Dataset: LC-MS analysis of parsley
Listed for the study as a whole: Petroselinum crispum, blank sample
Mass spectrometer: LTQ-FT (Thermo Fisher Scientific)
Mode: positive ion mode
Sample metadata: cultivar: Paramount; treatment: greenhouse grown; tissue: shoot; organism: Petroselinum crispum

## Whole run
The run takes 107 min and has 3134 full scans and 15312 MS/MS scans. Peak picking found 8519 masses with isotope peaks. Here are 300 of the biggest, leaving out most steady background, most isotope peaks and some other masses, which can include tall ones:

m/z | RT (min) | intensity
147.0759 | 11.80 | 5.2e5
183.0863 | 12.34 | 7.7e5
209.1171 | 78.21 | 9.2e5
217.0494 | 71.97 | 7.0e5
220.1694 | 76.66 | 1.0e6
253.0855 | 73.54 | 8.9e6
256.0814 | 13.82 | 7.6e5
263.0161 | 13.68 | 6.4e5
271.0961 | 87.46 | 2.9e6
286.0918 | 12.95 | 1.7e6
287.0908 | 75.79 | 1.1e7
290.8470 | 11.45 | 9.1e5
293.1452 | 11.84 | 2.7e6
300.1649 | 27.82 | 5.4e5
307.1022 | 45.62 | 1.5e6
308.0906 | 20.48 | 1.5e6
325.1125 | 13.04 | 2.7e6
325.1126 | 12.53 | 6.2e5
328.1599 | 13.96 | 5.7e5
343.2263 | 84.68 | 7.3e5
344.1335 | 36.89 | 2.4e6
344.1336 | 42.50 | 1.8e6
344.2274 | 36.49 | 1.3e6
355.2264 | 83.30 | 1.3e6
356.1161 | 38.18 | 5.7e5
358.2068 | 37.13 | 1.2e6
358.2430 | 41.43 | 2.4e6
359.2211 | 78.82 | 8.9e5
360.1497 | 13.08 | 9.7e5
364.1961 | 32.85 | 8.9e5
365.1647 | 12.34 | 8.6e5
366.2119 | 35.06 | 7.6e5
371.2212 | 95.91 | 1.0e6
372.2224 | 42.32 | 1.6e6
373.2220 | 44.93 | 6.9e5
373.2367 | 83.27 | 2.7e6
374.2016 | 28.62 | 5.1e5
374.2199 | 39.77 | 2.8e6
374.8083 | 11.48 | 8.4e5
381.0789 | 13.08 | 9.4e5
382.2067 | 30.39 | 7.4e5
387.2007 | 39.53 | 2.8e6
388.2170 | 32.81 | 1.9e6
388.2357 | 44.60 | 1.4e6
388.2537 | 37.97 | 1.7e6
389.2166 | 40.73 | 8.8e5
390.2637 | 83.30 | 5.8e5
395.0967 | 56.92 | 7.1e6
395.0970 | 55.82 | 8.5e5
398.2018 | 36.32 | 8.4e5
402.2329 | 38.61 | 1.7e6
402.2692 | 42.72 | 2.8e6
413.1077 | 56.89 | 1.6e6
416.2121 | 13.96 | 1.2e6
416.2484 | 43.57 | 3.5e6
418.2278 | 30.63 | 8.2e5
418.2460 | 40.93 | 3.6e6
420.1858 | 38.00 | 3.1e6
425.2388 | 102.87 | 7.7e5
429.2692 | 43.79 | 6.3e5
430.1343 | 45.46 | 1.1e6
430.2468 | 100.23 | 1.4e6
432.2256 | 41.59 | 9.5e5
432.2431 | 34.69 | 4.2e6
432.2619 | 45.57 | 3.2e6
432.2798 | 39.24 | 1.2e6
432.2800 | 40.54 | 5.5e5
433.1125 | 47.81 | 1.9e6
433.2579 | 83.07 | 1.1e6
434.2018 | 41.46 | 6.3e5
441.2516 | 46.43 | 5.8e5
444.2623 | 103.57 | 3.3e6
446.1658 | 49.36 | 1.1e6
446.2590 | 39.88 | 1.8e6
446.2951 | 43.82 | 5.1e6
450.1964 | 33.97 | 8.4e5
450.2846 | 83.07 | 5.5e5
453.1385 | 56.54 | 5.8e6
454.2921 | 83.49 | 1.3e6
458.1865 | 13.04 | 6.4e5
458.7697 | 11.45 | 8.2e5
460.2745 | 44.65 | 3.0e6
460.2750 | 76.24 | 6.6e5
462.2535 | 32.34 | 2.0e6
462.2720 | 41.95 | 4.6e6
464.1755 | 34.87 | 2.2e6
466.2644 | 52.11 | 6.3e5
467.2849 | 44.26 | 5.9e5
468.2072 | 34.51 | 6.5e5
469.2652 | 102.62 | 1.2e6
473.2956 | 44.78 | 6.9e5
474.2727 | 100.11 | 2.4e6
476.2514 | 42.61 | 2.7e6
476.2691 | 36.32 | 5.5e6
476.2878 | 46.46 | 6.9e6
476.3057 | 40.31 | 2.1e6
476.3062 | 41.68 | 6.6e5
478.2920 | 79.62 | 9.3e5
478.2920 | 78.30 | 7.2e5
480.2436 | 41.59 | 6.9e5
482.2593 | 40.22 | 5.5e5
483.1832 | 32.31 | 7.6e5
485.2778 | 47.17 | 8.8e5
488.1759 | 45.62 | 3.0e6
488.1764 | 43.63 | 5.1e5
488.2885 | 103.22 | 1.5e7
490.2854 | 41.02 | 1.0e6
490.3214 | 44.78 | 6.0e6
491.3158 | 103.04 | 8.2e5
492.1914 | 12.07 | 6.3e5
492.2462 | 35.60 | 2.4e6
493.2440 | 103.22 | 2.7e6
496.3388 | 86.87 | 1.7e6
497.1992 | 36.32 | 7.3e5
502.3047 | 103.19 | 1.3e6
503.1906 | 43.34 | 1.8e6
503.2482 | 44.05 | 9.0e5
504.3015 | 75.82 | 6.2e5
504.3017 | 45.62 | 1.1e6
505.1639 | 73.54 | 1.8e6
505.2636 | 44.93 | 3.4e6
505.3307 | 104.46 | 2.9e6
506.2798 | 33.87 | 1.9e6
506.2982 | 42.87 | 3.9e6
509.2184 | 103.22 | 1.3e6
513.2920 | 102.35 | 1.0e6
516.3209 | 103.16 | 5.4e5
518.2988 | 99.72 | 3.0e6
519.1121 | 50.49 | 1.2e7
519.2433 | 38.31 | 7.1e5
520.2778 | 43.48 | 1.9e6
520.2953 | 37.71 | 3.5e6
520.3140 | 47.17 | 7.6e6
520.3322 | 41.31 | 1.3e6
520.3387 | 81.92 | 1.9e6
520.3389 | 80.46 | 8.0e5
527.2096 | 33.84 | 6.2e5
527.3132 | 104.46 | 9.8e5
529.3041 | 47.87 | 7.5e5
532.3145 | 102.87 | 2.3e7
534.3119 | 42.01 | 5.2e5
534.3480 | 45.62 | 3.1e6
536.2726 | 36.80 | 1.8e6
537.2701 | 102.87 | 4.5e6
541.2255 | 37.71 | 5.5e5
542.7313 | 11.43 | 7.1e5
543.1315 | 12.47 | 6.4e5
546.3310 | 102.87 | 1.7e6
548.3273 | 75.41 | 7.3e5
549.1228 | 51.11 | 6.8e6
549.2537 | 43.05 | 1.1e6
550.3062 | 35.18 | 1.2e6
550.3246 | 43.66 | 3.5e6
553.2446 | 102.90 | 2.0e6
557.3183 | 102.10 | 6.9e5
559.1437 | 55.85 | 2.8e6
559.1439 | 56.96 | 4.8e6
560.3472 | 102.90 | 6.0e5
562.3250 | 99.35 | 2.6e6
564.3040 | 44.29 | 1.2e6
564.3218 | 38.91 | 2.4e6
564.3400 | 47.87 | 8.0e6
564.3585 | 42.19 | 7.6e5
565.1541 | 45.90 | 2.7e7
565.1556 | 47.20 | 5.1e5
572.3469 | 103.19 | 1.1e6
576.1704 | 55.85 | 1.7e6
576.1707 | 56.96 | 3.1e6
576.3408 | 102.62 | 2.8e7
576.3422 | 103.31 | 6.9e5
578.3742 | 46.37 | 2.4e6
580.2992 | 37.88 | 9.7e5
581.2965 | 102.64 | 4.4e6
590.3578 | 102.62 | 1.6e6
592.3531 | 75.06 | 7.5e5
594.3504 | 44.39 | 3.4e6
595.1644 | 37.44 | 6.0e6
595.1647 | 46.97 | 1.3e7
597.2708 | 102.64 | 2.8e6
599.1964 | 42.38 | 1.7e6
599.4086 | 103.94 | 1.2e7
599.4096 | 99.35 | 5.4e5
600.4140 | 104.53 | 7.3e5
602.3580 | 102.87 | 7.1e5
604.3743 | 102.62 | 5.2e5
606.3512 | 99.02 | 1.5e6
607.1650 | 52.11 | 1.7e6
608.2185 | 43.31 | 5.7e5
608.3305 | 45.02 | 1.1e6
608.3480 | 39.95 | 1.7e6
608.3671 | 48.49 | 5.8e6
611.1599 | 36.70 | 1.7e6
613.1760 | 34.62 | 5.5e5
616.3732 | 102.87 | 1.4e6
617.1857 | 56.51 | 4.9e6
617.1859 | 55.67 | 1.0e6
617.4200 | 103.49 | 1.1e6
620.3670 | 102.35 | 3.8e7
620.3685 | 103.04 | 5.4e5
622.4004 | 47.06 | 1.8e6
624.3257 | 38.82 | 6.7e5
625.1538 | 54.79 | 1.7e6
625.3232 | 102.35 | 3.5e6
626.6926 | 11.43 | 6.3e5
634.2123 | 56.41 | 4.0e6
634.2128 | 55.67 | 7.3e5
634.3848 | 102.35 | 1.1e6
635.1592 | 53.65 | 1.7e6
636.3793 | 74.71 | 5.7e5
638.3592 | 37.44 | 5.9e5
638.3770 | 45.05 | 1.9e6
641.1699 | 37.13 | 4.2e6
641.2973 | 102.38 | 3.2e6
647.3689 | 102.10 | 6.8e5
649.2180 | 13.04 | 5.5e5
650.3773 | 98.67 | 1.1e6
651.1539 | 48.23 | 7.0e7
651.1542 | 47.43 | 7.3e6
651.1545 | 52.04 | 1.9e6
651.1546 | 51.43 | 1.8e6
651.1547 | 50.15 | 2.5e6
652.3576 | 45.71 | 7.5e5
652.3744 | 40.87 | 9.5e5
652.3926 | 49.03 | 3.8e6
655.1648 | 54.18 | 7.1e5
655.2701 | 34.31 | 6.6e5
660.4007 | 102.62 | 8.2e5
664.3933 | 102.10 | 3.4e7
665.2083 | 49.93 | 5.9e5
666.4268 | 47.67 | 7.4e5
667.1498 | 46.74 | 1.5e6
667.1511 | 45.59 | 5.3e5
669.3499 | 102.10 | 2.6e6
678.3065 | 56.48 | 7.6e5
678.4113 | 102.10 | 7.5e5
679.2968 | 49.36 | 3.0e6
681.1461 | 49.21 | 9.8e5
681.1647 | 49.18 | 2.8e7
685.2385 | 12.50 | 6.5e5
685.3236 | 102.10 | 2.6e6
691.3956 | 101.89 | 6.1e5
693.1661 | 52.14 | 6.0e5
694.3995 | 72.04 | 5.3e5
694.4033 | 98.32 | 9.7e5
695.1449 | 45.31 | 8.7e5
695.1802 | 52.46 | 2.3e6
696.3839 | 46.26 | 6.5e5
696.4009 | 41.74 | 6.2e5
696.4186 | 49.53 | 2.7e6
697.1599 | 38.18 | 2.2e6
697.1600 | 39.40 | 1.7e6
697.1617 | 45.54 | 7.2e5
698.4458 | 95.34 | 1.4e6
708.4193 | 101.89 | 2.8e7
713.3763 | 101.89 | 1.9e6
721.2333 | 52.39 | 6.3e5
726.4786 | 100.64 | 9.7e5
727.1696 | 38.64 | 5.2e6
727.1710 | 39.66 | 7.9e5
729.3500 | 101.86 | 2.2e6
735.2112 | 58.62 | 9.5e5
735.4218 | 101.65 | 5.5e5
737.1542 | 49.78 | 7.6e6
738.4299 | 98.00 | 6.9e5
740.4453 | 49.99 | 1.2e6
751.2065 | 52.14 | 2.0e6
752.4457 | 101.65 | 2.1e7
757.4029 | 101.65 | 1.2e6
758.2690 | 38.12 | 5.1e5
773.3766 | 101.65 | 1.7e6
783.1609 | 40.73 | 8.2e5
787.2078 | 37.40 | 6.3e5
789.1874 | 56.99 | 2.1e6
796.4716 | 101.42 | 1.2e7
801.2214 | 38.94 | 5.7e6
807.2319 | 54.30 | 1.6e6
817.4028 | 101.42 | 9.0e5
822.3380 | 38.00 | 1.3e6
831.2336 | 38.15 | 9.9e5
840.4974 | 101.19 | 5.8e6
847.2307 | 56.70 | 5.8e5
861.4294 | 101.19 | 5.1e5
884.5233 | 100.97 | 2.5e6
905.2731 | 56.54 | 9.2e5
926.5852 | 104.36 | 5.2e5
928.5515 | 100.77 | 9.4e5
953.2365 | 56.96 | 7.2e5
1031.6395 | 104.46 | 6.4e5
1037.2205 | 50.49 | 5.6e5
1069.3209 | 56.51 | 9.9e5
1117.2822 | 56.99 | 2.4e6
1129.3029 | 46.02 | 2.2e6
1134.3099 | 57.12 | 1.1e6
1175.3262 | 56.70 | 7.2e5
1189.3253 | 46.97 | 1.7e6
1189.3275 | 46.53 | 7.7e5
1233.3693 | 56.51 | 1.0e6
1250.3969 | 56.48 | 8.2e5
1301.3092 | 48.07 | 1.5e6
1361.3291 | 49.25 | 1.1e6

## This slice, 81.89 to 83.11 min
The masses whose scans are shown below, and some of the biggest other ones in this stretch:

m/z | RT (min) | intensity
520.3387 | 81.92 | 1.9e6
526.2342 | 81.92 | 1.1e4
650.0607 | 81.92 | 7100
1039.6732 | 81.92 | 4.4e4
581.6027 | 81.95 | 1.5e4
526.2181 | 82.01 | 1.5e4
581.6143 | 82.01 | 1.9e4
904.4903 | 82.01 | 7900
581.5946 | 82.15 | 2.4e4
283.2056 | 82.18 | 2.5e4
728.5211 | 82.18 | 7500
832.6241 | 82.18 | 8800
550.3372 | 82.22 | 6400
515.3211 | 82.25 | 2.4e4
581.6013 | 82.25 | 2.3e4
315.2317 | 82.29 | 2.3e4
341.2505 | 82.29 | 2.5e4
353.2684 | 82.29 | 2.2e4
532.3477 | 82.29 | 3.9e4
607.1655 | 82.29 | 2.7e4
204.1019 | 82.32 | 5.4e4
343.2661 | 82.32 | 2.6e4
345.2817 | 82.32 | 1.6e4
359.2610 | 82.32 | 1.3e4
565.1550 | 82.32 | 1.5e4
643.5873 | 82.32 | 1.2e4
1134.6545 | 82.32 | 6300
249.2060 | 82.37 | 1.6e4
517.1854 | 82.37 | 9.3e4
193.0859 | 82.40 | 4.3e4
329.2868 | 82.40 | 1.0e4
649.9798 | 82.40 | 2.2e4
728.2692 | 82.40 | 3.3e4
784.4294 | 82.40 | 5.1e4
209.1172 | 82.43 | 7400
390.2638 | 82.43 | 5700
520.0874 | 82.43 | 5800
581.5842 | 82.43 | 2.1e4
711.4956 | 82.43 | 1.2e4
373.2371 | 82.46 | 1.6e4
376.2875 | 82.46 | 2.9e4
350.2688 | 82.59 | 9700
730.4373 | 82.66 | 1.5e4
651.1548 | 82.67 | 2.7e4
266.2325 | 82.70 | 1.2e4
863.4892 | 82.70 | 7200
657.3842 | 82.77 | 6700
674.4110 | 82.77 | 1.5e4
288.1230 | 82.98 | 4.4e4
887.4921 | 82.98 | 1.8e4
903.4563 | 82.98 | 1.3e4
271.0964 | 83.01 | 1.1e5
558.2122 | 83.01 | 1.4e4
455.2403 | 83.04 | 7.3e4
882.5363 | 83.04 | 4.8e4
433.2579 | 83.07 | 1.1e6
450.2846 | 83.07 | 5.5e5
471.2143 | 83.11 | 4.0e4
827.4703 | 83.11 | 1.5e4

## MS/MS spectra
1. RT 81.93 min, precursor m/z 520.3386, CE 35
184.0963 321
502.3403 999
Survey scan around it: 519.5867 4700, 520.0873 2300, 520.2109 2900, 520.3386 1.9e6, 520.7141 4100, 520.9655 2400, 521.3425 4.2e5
Best ion formula, uncertain: C26H51NO7P+. Much of the strong signal is not assigned to this ion.

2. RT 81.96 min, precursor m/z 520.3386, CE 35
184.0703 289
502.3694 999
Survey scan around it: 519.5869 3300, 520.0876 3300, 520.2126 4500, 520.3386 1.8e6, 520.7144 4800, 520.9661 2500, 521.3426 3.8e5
Best ion formula, uncertain: C26H51NO7P+. Much of the strong signal is not assigned to this ion.

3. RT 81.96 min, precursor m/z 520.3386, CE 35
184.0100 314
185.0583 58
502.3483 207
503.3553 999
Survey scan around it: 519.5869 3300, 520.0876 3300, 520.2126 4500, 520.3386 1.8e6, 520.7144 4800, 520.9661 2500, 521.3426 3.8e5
Best ion formula, uncertain: C26H51NO7P+. A better scan would help confirm this. Much of the strong signal is not assigned to this ion.

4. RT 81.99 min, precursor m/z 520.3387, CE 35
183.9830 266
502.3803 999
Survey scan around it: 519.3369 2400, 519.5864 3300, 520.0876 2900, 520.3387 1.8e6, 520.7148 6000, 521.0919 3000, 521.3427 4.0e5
Best ion formula, uncertain: C26H51NO7P+. A better scan would help confirm this. Much of the strong signal is not assigned to this ion.

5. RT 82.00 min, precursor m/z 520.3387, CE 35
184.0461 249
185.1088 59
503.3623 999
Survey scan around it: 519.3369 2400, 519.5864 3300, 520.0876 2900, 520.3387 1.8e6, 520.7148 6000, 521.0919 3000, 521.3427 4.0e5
Best ion formula, uncertain: C26H51NO7P+. A better scan would help confirm this. Much of the strong signal is not assigned to this ion.

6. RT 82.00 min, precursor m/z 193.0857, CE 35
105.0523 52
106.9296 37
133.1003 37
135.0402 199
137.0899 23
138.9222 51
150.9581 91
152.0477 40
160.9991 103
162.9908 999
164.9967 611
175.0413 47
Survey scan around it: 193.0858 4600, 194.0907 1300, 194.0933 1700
Best ion formula, uncertain: C11H13O3+. A better scan would help confirm this. Much of the strong signal is not assigned to this ion.

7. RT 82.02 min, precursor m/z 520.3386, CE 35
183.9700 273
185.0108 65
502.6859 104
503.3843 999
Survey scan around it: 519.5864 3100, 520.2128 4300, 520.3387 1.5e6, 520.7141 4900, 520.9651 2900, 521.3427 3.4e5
Best ion formula, uncertain: C26H51NO7P+. A better scan would help confirm this. Much of the strong signal is not assigned to this ion.

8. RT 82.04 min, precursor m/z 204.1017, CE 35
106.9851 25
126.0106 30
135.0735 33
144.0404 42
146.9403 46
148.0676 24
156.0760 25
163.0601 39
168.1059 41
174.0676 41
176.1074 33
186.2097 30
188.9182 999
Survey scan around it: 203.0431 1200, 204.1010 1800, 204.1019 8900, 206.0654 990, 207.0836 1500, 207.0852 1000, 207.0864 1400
Best ion formula, uncertain: C12H14NO2+. Much of the strong signal is not assigned to this ion.

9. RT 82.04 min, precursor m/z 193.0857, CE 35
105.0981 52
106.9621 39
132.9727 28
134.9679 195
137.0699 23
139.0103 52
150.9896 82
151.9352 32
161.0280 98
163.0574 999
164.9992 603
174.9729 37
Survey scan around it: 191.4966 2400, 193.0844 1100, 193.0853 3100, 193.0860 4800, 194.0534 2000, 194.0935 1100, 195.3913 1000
Best ion formula, uncertain: C11H13O3+. A better scan would help confirm this. Much of the strong signal is not assigned to this ion.

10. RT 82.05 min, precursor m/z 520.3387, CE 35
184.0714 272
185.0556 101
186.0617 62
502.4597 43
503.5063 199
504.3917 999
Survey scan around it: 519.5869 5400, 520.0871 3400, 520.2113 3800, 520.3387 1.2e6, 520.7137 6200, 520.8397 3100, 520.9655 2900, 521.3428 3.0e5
Best ion formula, uncertain: C26H51NO7P+. Much of the strong signal is not assigned to this ion.

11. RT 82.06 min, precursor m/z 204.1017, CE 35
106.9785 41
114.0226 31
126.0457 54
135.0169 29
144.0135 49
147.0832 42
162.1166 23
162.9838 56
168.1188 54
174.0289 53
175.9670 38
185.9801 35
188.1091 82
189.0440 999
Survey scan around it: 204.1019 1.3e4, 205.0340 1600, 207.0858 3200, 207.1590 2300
Best ion formula, uncertain: C12H14NO2+. A better scan would help confirm this. Much of the strong signal is not assigned to this ion.

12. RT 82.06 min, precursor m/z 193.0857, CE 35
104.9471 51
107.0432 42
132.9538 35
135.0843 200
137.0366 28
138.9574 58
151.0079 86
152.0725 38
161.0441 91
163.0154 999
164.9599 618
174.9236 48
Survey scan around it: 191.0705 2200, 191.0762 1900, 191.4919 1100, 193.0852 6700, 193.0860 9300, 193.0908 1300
Best ion formula, uncertain: C11H13O3+. A better scan would help confirm this. Much of the strong signal is not assigned to this ion.

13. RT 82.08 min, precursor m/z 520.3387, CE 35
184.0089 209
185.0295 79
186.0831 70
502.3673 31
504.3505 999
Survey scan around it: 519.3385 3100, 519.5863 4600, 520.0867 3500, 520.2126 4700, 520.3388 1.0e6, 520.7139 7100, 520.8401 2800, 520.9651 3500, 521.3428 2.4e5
Best ion formula, uncertain: C26H51NO7P+. A better scan would help confirm this. Much of the strong signal is not assigned to this ion.

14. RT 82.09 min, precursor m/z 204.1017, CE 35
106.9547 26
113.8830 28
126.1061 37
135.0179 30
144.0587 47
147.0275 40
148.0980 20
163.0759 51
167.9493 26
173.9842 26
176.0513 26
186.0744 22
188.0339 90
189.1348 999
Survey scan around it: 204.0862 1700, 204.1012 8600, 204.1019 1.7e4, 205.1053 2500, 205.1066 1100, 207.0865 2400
Best ion formula, uncertain: C12H14NO2+. A better scan would help confirm this. Much of the strong signal is not assigned to this ion.

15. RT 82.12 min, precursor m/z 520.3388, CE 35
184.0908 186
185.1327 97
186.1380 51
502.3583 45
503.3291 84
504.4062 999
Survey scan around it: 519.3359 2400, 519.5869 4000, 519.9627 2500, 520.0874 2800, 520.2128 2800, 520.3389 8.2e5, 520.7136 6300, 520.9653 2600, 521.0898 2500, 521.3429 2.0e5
Best ion formula, uncertain: C26H51NO7P+. A better scan would help confirm this. Much of the strong signal is not assigned to this ion.

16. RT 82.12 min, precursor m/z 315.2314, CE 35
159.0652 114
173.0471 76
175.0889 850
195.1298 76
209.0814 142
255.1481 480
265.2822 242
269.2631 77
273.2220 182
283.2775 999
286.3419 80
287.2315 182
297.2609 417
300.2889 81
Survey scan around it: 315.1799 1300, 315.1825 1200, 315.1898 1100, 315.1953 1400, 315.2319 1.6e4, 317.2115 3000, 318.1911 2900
Best ion formula, uncertain: C21H31O2+. A better scan would help confirm this. Much of the strong signal is not assigned to this ion.

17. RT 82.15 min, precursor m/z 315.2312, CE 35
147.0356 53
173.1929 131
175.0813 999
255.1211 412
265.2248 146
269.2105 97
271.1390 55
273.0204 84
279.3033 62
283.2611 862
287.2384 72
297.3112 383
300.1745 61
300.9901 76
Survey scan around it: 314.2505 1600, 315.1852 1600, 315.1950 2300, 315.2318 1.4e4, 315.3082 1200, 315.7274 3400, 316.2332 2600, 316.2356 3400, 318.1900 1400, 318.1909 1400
Best ion formula, uncertain: C21H31O2+. A better scan would help confirm this. Much of the strong signal is not assigned to this ion.

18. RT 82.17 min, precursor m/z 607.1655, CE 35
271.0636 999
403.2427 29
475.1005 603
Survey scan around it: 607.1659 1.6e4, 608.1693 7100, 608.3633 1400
Best ion formula, uncertain: C28H31O15+.

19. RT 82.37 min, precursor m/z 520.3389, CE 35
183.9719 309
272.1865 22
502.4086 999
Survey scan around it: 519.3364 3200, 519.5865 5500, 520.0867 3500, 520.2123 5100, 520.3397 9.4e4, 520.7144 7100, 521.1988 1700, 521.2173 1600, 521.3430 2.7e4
Best ion formula, uncertain: C26H51NO7P+. A better scan would help confirm this. Much of the strong signal is not assigned to this ion.

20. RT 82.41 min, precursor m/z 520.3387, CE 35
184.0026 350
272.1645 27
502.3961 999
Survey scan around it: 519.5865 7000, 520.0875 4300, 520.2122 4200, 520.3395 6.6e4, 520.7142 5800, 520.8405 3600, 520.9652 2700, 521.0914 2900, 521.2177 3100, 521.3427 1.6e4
Best ion formula, uncertain: C26H51NO7P+. A better scan would help confirm this. Much of the strong signal is not assigned to this ion.

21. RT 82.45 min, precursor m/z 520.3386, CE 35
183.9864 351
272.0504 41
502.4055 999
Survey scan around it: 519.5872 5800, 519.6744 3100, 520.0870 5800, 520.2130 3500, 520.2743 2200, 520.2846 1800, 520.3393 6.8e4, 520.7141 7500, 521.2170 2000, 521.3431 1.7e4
Best ion formula, uncertain: C26H51NO7P+. A better scan would help confirm this. Much of the strong signal is not assigned to this ion.

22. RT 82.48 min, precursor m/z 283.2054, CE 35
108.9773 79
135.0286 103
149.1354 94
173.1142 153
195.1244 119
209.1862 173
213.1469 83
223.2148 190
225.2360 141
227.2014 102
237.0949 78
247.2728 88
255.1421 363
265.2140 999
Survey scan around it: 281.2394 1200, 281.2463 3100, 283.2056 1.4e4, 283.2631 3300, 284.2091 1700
No confident match or formula.

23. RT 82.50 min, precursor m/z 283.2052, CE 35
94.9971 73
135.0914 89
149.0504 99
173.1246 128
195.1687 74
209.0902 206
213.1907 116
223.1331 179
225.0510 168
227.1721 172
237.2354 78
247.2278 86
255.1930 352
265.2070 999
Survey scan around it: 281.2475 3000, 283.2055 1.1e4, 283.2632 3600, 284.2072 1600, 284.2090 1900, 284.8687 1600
Unassigned.

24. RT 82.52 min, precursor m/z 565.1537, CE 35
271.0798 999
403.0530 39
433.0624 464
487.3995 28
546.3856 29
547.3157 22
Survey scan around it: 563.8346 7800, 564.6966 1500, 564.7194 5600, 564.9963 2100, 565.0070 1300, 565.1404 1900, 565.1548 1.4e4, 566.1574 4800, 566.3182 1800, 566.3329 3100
Candidate ion formulas, none certain: C20H30N4O13P+, score 0.10.

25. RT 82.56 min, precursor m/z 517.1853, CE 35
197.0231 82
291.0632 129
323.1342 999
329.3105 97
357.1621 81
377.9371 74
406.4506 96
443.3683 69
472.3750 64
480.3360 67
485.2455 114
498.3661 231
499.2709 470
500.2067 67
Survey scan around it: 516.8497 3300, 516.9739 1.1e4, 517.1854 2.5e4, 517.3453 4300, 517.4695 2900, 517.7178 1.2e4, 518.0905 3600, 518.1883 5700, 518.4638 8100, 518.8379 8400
Best ion formula, uncertain: C30H29O8+. Much of the strong signal is not assigned to this ion. The spectrum may be mixed.

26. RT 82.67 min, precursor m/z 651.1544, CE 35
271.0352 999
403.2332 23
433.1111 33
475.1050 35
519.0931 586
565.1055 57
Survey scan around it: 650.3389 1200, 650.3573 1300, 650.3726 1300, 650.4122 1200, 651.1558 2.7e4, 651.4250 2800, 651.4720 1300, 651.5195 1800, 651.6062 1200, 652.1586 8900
Candidate ion formulas, none certain: C23H32N4O16P+, score 0.11; C21H37N2O17P2+, score 0.10.

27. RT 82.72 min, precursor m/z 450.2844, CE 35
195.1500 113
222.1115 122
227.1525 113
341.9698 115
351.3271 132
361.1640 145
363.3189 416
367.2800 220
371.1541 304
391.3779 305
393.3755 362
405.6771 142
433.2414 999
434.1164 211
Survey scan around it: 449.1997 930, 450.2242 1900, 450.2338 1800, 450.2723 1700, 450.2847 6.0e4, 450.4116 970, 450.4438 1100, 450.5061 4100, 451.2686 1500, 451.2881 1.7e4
Best ion formula, uncertain: C25H40NO6+. Much of the strong signal is not assigned to this ion.

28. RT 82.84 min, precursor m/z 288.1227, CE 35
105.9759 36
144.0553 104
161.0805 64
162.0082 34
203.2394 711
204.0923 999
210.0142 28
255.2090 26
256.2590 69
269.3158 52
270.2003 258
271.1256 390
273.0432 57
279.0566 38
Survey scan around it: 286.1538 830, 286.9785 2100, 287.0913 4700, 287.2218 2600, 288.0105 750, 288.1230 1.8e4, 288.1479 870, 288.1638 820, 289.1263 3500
Best ion formula, uncertain: C16H18NO4+. Much of the strong signal is not assigned to this ion.

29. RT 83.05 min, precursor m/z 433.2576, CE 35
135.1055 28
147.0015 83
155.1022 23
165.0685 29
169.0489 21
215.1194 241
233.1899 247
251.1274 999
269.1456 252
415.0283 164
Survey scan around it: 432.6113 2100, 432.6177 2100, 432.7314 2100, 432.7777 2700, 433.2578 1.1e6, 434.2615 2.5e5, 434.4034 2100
Candidate ion formulas, none certain: C19H38N4O5P+, score 0.35.

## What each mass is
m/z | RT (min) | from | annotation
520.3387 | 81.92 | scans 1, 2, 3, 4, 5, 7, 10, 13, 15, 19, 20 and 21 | tentatively C26H51NO7P+ (the spectrum may be mixed)
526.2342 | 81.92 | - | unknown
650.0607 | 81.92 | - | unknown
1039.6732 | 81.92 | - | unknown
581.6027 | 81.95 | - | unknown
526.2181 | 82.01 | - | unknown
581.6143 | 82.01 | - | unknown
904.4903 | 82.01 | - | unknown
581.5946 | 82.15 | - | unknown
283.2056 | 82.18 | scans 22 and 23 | unknown
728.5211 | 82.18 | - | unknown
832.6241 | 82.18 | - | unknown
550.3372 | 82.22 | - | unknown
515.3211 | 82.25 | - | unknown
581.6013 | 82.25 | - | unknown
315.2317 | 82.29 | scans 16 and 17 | tentatively C21H31O2+ (the spectrum may be mixed)
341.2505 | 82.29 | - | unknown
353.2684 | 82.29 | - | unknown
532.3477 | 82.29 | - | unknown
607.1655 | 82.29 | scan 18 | tentatively C28H31O15+
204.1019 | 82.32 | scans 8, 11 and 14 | tentatively C12H14NO2+ (the spectrum may be mixed)
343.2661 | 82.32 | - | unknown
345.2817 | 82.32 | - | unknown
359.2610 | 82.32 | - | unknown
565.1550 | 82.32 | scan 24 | unknown
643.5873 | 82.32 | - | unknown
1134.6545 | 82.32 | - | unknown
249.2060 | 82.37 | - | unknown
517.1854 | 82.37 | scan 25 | tentatively C30H29O8+ (the spectrum may be mixed)
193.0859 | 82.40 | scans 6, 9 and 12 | tentatively C11H13O3+ (the spectrum may be mixed)
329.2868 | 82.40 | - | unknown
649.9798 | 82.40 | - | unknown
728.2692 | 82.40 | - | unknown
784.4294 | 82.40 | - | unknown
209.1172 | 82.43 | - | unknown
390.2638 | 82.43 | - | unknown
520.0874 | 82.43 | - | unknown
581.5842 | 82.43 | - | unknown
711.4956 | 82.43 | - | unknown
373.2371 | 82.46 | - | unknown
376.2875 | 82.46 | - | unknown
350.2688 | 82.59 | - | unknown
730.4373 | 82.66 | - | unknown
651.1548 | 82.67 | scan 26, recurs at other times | unknown (perhaps background, or a peak's tail)
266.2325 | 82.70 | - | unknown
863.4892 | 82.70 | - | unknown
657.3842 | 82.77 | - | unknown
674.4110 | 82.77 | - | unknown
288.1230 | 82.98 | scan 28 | tentatively C16H18NO4+ (the spectrum may be mixed), which with 271.0964 and 558.2122 fits [M+NH4]+ of C16H14O4
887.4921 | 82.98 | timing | probably [2M+Na]+ of the molecule that gives 450.2846 (tentatively C25H36O6)
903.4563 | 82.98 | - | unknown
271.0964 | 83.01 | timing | probably [M+H]+ of the molecule that gives 288.1230 (tentatively C16H14O4)
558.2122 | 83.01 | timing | probably [2M+NH4]+ of the molecule that gives 288.1230 (tentatively C16H14O4)
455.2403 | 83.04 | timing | probably [M+Na]+ of the molecule that gives 450.2846 (tentatively C25H36O6)
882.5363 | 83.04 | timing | probably [2M+NH4]+ of the molecule that gives 450.2846 (tentatively C25H36O6)
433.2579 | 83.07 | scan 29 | unknown
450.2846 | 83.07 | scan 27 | tentatively C25H40NO6+ (the spectrum may be mixed), which with 455.2403, 471.2143, 887.4921 and 882.5363 fits [M+NH4]+ of C25H36O6
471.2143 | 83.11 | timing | probably [M+K]+ of the molecule that gives 450.2846 (tentatively C25H36O6)
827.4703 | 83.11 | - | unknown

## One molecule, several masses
- At 82.98 min, 3 masses probably come from one molecule, C16H14O4: 288.1230 [M+NH4]+, 271.0964 [M+H]+ and 558.2122 [2M+NH4]+.
- At 83.07 min, 5 masses probably come from one molecule, C25H36O6: 450.2846 [M+NH4]+, 455.2403 [M+Na]+, 471.2143 [M+K]+, 887.4921 [2M+Na]+ and 882.5363 [2M+NH4]+.